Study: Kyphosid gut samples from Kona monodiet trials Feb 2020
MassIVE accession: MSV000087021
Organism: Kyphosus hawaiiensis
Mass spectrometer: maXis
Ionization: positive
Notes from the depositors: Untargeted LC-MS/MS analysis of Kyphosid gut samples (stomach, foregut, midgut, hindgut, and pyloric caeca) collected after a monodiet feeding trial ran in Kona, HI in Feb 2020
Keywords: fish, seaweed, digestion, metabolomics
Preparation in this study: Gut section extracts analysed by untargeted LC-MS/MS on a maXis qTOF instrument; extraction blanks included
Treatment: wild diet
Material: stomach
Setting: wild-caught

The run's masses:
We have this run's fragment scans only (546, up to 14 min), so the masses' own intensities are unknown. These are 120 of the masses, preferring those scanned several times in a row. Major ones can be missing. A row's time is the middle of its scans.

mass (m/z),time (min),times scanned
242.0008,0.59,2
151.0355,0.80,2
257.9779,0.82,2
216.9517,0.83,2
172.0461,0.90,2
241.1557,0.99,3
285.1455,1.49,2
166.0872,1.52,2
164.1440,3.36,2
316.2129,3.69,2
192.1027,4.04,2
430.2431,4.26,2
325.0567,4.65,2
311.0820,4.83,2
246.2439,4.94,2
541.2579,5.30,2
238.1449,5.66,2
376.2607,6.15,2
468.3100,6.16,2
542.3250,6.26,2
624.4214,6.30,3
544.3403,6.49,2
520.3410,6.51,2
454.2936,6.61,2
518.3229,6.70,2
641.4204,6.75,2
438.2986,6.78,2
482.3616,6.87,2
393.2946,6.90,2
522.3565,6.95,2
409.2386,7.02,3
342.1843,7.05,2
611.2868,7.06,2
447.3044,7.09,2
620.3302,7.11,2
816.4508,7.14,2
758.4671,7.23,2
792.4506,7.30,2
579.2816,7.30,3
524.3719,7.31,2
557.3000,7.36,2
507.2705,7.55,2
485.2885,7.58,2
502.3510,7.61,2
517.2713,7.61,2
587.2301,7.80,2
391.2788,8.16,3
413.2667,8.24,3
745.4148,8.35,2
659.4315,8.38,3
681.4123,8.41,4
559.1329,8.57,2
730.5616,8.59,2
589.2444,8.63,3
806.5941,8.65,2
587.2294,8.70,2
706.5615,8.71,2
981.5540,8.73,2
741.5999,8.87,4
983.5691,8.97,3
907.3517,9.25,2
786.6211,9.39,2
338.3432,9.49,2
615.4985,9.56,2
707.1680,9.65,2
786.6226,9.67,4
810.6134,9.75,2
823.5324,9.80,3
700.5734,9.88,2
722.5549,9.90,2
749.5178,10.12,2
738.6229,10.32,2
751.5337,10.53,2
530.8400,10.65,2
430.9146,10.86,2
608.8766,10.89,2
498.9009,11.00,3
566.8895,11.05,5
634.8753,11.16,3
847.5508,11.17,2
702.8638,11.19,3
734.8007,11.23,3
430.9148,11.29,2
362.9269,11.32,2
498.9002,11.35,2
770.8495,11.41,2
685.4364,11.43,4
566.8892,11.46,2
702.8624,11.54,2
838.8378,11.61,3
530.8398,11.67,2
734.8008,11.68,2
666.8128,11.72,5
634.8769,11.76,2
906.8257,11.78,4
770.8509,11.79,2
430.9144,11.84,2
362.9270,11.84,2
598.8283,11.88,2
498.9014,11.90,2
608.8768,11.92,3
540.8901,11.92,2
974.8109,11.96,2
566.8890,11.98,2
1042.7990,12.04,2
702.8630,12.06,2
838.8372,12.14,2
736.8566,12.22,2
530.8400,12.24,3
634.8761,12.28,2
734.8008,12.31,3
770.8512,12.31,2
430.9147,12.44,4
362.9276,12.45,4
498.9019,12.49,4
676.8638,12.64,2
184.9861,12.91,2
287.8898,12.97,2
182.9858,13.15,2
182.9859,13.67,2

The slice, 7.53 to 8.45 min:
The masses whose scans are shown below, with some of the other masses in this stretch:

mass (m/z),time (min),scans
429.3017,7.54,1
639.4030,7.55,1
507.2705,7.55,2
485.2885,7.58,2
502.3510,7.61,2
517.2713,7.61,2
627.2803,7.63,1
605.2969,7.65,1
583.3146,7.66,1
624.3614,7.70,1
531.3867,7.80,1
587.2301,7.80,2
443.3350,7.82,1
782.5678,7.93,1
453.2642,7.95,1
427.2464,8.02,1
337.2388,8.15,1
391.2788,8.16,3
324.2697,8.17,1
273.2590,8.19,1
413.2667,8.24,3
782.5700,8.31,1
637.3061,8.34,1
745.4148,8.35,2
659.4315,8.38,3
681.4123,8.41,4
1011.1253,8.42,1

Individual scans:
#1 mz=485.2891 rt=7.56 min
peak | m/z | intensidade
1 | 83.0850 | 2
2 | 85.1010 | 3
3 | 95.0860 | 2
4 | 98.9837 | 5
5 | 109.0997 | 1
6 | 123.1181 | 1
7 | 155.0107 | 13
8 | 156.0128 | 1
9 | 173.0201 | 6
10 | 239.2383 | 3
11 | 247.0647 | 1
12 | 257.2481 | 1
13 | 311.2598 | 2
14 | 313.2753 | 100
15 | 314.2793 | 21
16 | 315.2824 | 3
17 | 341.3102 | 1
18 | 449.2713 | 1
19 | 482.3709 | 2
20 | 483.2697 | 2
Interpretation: Assigned product ions: 313.2753 C19H37O3+, 155.0107 C3H8O5P+. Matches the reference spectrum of LPG 16:0: C22H45O9P, ion [M+H]+.

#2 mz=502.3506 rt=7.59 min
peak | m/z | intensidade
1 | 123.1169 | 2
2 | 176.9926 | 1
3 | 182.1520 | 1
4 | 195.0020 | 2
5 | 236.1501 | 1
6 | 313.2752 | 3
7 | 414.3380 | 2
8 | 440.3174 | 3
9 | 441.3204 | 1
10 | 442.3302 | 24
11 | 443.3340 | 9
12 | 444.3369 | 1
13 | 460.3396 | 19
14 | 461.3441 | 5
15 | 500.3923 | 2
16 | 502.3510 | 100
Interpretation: Losses from the precursor: C2H2O to 460.3396. Tentative composition C28H49NNaO5+. Another ion of the same compound would help confirm this.

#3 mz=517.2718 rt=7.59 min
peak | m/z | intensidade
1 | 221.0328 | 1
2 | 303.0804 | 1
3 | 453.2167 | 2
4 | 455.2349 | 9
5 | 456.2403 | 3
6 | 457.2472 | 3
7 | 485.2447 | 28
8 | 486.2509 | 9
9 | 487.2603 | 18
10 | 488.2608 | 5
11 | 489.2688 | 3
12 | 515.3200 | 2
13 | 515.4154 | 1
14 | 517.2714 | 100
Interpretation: Losses from the precursor: CH2O to 487.2603, CH4O to 485.2447, C2H4O2 to 457.2472. Tentative formulas, best first: C31H37N2O5+, score 0.28.

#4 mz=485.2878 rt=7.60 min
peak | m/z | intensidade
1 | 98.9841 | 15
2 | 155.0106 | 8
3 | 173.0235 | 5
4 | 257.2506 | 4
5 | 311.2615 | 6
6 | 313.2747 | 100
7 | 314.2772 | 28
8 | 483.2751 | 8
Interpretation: Probably LPG 16:0, C22H45O9P, as [M+H]+.

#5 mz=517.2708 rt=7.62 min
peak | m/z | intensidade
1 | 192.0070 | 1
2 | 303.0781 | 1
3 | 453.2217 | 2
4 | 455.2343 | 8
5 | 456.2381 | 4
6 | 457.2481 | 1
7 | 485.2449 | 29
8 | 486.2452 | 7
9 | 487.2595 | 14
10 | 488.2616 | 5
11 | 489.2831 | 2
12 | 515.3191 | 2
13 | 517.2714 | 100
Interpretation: Losses from the precursor: CH2O to 487.2595, CH4O to 485.2449. Tentative composition C24H47KO7P+. Another ion of the same compound would help confirm this.

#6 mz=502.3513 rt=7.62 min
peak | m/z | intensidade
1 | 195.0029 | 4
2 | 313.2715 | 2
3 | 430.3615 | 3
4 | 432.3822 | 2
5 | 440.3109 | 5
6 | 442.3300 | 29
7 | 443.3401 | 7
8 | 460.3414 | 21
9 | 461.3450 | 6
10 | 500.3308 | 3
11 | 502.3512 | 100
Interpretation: Losses from the precursor: C2H2O to 460.3414, C2H4O2 to 442.3300.

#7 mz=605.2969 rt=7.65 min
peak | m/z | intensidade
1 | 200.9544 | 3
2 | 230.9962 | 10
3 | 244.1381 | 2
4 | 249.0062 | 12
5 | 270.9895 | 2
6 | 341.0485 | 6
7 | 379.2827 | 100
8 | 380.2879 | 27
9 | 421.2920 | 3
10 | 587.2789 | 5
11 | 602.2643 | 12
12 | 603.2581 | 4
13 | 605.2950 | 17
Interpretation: Assigned ions: 249.0062 C8H9O7S+, 230.9962 C8H7O6S+. A weak lead: SQMG 18:1, C27H50O11S, [M+Na]+.

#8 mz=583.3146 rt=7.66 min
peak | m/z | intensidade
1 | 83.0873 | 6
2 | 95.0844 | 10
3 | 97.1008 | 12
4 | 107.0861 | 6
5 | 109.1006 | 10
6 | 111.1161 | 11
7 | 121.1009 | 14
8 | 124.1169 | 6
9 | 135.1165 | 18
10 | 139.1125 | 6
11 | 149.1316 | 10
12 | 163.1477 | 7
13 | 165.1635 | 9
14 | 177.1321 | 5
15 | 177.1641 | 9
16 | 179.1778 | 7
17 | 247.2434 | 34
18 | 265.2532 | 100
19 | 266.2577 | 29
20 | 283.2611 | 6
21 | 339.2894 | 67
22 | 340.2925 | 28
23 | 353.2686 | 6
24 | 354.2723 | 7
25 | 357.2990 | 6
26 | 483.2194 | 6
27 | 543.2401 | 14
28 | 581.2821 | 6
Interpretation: Comes out with scan 7, and together they fit one molecule, C27H50O11S, as [M+Na]+ there and [M+H]+ here. So this ion is probably C27H51O11S+.

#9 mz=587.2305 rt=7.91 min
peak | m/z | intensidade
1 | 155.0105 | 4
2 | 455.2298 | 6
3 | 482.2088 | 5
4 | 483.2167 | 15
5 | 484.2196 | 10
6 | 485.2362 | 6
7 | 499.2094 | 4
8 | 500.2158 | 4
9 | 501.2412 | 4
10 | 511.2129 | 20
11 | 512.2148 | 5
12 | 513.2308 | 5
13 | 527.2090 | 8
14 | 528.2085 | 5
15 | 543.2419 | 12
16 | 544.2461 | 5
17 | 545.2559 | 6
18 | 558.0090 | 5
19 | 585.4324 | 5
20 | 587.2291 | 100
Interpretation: Losses from the precursor: C2H4O2 to 527.2090, C2H2O3 to 513.2308. Tentative composition C35H31N4O5+. Another ion of the same compound would help confirm this.

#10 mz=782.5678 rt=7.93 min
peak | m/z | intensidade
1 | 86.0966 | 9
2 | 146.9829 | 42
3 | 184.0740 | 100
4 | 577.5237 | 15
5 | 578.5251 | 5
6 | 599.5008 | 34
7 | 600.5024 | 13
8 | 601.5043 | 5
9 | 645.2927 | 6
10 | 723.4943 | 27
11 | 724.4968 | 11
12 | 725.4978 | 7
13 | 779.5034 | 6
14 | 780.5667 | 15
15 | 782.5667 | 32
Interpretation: Peaks explained: 723.4943 C39H73NaO8P+, 86.0966 C5H12N+. Composition C42H82NNaO8P+; not identified further. Likely class: Glycerophospholipids.

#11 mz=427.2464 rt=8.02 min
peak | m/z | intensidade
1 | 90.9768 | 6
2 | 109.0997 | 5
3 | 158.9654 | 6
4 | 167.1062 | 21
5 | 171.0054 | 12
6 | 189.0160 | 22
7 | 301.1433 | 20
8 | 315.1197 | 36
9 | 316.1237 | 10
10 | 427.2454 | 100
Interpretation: Fragment formulas: 315.1197 C16H20NaO5+, 189.0160 C8H6NaO4+. Likely formula C24H36O5 ([M+Na]+, ion C24H36NaO5+). Likely class: Benzene and substituted derivatives.
Chance of each structure for C24H36O5 [M+Na]+: CCCCC(CC)COC(=O)c1ccccc1C(=O)OCC(CC)CCC(C)=O (in silico), p=0.08 | 2-O-octanoyl 1-O-octyl benzene-1,2-dicarboxylate, CCCCCCCCOC(=O)c1ccccc1C(=O)OC(=O)CCCCCCC, p=0.05 | not listed, p=0.87

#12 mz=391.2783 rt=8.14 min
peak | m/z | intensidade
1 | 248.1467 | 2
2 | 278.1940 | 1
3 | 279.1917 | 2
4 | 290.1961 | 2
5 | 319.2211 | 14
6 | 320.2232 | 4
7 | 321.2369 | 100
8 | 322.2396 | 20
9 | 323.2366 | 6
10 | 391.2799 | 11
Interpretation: Tentative formulas, best first: C23H39N2OS+, score 0.22.

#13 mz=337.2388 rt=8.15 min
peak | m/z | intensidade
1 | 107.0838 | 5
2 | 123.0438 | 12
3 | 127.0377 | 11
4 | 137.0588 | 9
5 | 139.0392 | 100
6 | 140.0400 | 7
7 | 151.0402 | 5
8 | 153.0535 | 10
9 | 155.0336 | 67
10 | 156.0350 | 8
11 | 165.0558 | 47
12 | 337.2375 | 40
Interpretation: Fragments: 155.0336 C7H7O4+, 139.0392 C7H7O3+. Likely formula C20H32O4 ([M+H]+, ion C20H33O4+).
Chance of each structure for C20H32O4 [M+H]+: 1-[2,4,6-trihydroxyphenyl]-1-tetradecanone, CCCCCCCCCCCCCC(=O)c1c(O)cc(O)cc1O, p=0.46 | 1-(2,3,4-trihydroxyphenyl)tetradecan-1-one, CCCCCCCCCCCCCC(=O)c1ccc(O)c(O)c1O, p=0.06 | not listed, p=0.48

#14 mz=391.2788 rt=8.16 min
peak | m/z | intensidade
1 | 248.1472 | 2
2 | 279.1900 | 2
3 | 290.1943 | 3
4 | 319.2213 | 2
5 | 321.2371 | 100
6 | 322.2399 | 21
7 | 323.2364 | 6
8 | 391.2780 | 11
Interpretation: Tentative formulas, best first: C23H39N2OS+, score 0.32.

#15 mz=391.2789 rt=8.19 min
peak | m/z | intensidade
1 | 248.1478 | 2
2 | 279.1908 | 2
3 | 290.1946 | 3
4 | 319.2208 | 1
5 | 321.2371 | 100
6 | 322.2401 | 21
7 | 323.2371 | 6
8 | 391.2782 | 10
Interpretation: Tentative formulas, best first: C23H39N2OS+, score 0.31.

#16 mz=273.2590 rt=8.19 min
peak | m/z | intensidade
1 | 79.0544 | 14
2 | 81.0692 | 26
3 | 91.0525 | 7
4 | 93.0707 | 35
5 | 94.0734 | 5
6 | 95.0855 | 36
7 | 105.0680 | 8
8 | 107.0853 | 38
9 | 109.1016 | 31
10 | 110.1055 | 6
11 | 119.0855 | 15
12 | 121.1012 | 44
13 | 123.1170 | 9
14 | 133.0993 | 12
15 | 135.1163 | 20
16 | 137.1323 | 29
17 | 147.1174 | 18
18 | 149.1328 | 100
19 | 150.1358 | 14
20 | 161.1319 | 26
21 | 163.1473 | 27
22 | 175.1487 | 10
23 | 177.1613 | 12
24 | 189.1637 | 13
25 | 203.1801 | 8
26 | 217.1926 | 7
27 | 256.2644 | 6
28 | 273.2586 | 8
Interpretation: Composition C20H33+; not identified further.

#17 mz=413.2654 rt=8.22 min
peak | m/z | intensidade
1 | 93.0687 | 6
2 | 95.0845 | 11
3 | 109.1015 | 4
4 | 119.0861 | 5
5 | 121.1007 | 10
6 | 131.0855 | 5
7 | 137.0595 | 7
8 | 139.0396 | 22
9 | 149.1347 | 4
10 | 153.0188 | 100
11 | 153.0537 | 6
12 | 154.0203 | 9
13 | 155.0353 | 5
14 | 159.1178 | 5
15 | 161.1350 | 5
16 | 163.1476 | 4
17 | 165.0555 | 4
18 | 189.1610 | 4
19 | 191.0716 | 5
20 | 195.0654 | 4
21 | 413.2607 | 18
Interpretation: By mass alone: 139.0396 C7H7O3+, 131.0855 C10H11+, 121.1007 C9H13+.

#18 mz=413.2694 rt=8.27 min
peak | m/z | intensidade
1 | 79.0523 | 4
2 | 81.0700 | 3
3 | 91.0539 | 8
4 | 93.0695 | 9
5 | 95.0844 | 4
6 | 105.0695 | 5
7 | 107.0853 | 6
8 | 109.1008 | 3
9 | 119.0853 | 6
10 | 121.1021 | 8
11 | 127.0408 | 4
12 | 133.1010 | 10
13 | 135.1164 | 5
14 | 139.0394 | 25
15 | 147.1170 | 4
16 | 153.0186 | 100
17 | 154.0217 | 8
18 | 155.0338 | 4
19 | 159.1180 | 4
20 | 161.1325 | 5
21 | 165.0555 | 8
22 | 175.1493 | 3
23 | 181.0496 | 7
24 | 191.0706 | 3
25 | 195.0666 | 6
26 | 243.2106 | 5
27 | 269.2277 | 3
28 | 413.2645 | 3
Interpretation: Fragment formulas: 153.0186 C7H5O4+, 139.0394 C7H7O3+, 133.1010 C10H13+. [M+H]+ of C26H36O4; a weak lead is Moniliferanone B, CCCCCC=CCC=CCC=CCC=CCCCC(=O)c1c(O)cc(O)cc1O or something close to it.
Chance of each structure for C26H36O4 [M+H]+: Moniliferanone B, CCCCCC=CCC=CCC=CCC=CCCCC(=O)c1c(O)cc(O)cc1O, p=0.42 | not listed, p=0.58

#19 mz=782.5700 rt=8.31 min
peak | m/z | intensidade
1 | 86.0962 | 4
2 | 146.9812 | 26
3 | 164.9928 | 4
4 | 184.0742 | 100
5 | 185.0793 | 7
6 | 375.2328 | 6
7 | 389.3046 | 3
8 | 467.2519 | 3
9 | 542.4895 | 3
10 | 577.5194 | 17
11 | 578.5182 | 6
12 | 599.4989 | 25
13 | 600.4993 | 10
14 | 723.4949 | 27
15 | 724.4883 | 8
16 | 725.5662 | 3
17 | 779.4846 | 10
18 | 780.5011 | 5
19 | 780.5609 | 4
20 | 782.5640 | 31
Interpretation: Peaks explained: 724.4883 C38H72NNaO8P+, 723.4949 C39H73NaO8P+, 599.4989 C37H68NaO4+, 146.9812 C2H5NaO4P+. Composition C42H82NNaO8P+; not identified further.

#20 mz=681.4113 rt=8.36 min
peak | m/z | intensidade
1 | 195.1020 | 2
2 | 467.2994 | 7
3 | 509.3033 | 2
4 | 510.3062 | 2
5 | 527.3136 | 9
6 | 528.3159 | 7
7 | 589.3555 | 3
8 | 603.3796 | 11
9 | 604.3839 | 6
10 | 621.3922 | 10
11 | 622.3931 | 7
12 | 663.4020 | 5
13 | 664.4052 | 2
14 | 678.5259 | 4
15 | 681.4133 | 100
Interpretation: Fragment formulas: 663.4020 C42H56NaO5+, 589.3555 C37H49O6+, 195.1020 C11H15O3+. [M+Na]+ of C42H58O6, probably Fucoxanthin, CC(=O)OC1CC(C)(C)C(=C=CC(C)=CC=CC(C)=CC=CC=C(C)C=CC=C(C)C(=O)CC23OC2(C)CC(O)CC3(C)C)C(C)(O)C1.
Chance of each structure for C42H58O6 [M+Na]+: Fucoxanthin, CC(=O)OC1CC(C)(C)C(=C=CC(C)=CC=CC(C)=CC=CC=C(C)C=CC=C(C)C(=O)CC23OC2(C)CC(O)CC3(C)C)C(C)(O)C1, p=0.79 | CC(=O)OC1CC(C)(C)C2(C=CC(C)=CC=CC(C)=CC=CC=C(C)C=CC=C(C)C(=O)CC34OC3(C)CC(O)CC4(C)C)OC2(C)C1, p=0.03 | not listed, p=0.18

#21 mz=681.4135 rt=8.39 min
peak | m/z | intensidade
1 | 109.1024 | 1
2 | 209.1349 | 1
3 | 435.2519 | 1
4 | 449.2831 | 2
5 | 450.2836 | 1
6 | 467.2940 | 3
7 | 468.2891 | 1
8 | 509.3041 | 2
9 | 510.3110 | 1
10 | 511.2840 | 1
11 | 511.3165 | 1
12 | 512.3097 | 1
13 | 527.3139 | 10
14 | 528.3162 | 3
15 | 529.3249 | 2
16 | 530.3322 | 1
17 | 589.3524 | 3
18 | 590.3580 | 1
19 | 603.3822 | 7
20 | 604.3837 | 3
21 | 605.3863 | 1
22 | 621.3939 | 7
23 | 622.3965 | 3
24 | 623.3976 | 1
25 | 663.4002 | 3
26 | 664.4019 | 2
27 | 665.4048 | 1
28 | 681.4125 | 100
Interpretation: Losses from the precursor: H2O to 663.4002. Peaks explained: 663.4002 C42H56NaO5+, 511.3165 C33H44NaO3+. [M+Na]+ of C42H58O6, probably Fucoxanthin, CC(=O)OC1CC(C)(C)C(=C=CC(C)=CC=CC(C)=CC=CC=C(C)C=CC=C(C)C(=O)CC23OC2(C)CC(O)CC3(C)C)C(C)(O)C1.
Chance of each structure for C42H58O6 [M+Na]+: Fucoxanthin, CC(=O)OC1CC(C)(C)C(=C=CC(C)=CC=CC(C)=CC=CC=C(C)C=CC=C(C)C(=O)CC23OC2(C)CC(O)CC3(C)C)C(C)(O)C1, p=0.80 | CC(=O)OC1CC(C)(C)C2(C=CC(C)=CC=CC(C)=CC=CC=C(C)C=CC=C(C)C(=O)CC34OC3(C)CC(O)CC4(C)C)OC2(C)C1, p=0.03 | not listed, p=0.17

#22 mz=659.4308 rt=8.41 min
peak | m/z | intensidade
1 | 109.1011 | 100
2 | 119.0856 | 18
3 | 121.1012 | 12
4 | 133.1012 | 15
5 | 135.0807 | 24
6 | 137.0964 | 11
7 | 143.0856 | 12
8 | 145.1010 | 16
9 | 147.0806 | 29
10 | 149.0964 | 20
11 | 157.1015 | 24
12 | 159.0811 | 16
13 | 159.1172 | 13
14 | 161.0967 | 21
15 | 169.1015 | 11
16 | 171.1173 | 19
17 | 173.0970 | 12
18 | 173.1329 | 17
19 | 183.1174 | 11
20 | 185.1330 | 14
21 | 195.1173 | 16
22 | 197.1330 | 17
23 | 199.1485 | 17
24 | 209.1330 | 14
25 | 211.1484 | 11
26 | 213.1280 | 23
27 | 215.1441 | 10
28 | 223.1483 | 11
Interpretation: Comes out with scan 20, and the two masses fit one molecule, C42H58O6, as [M+Na]+ there and [M+H]+ here. Fragments: 213.1280 C15H17O+, 161.0967 C11H13O+, 157.1015 C12H13+, 147.0806 C10H11O+, 135.0807 C9H11O+, 109.1011 C8H13+. [M+H]+, C42H58O6, C1(C)(C)CC(O)CC2(C)OC12CC(=O)C(C)=CC=CC(C)=CC=CC=C(C)C=CC=C(C)C=C=C1C(C)(C)CC(OC(C)=O)CC1(C)O, Fucoxanthin [level 2]

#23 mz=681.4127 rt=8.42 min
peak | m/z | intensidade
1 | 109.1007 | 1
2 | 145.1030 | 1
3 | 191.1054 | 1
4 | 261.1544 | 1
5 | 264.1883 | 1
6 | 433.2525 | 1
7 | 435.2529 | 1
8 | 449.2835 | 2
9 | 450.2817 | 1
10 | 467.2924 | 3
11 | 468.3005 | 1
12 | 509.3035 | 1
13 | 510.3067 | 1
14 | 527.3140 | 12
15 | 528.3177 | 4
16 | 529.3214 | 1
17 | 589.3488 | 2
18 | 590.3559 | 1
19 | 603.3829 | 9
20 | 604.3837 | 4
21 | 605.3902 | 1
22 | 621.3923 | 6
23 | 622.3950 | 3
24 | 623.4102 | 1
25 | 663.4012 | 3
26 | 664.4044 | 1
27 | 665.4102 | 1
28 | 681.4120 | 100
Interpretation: Losses from the precursor: H2O to 663.4012, C2H4O2 to 621.3923. Assigned ions: 663.4012 C42H56NaO5+, 109.1007 C8H13+. [M+Na]+ of C42H58O6, probably Fucoxanthin, CC(=O)OC1CC(C)(C)C(=C=CC(C)=CC=CC(C)=CC=CC=C(C)C=CC=C(C)C(=O)CC23OC2(C)CC(O)CC3(C)C)C(C)(O)C1. Likely class: Prenol lipids.
Chance of each structure for C42H58O6 [M+Na]+: Fucoxanthin, CC(=O)OC1CC(C)(C)C(=C=CC(C)=CC=CC(C)=CC=CC=C(C)C=CC=C(C)C(=O)CC23OC2(C)CC(O)CC3(C)C)C(C)(O)C1, p=0.80 | CC(=O)OC1CC(C)(C)C2(C=CC(C)=CC=CC(C)=CC=CC=C(C)C=CC=C(C)C(=O)CC34OC3(C)CC(O)CC4(C)C)OC2(C)C1, p=0.03 | not listed, p=0.17

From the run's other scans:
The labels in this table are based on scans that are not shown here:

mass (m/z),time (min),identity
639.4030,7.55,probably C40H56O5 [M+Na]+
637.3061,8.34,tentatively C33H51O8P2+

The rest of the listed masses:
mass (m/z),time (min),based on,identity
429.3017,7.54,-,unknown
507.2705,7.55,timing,probably [M+Na]+ of the molecule that gives 485.2885 (putatively LPG 16:0)
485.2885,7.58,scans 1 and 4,"putatively LPG 16:0, C22H45O9P [M+H]+"
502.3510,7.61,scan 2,tentatively C28H49NNaO5+
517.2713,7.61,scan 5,tentatively C24H47KO7P+
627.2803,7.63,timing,probably [M+2Na-H]+ of the molecule that gives 605.2969 (tentatively SQMG 18:1)
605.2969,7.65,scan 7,"tentatively SQMG 18:1, C27H50O11S [M+Na]+"
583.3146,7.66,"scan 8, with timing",probably [M+H]+ of the molecule that gives 605.2969 (tentatively SQMG 18:1)
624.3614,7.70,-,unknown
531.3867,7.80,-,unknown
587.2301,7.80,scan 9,tentatively C35H31N4O5+
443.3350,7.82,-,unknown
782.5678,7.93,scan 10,C42H82NNaO8P+
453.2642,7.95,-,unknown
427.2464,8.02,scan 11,probably C24H36O5 [M+Na]+
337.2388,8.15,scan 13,probably C20H32O4 [M+H]+
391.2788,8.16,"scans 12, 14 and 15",unknown
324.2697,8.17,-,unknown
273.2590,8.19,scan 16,C20H33+
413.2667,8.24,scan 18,"tentatively Moniliferanone B or an isomer, C26H36O4 [M+H]+"
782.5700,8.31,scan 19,C42H82NNaO8P+
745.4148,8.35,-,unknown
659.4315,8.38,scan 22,"putatively Fucoxanthin, C42H58O6 [M+H]+"
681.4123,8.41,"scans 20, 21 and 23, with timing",probably [M+Na]+ of the molecule that gives 659.4315 (putatively Fucoxanthin)
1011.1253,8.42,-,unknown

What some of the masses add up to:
- At 7.58 min, 2 masses probably come from one molecule, putatively LPG 16:0 (C22H45O9P): 485.2885 [M+H]+ and 507.2705 [M+Na]+.
- At 7.65 min, 3 masses probably come from one molecule, tentatively SQMG 18:1 (C27H50O11S): 605.2969 [M+Na]+, 583.3146 [M+H]+ and 627.2803 [M+2Na-H]+.
- At 8.38 min, 2 masses probably come from one molecule, putatively Fucoxanthin (C42H58O6): 659.4315 [M+H]+ and 681.4123 [M+Na]+.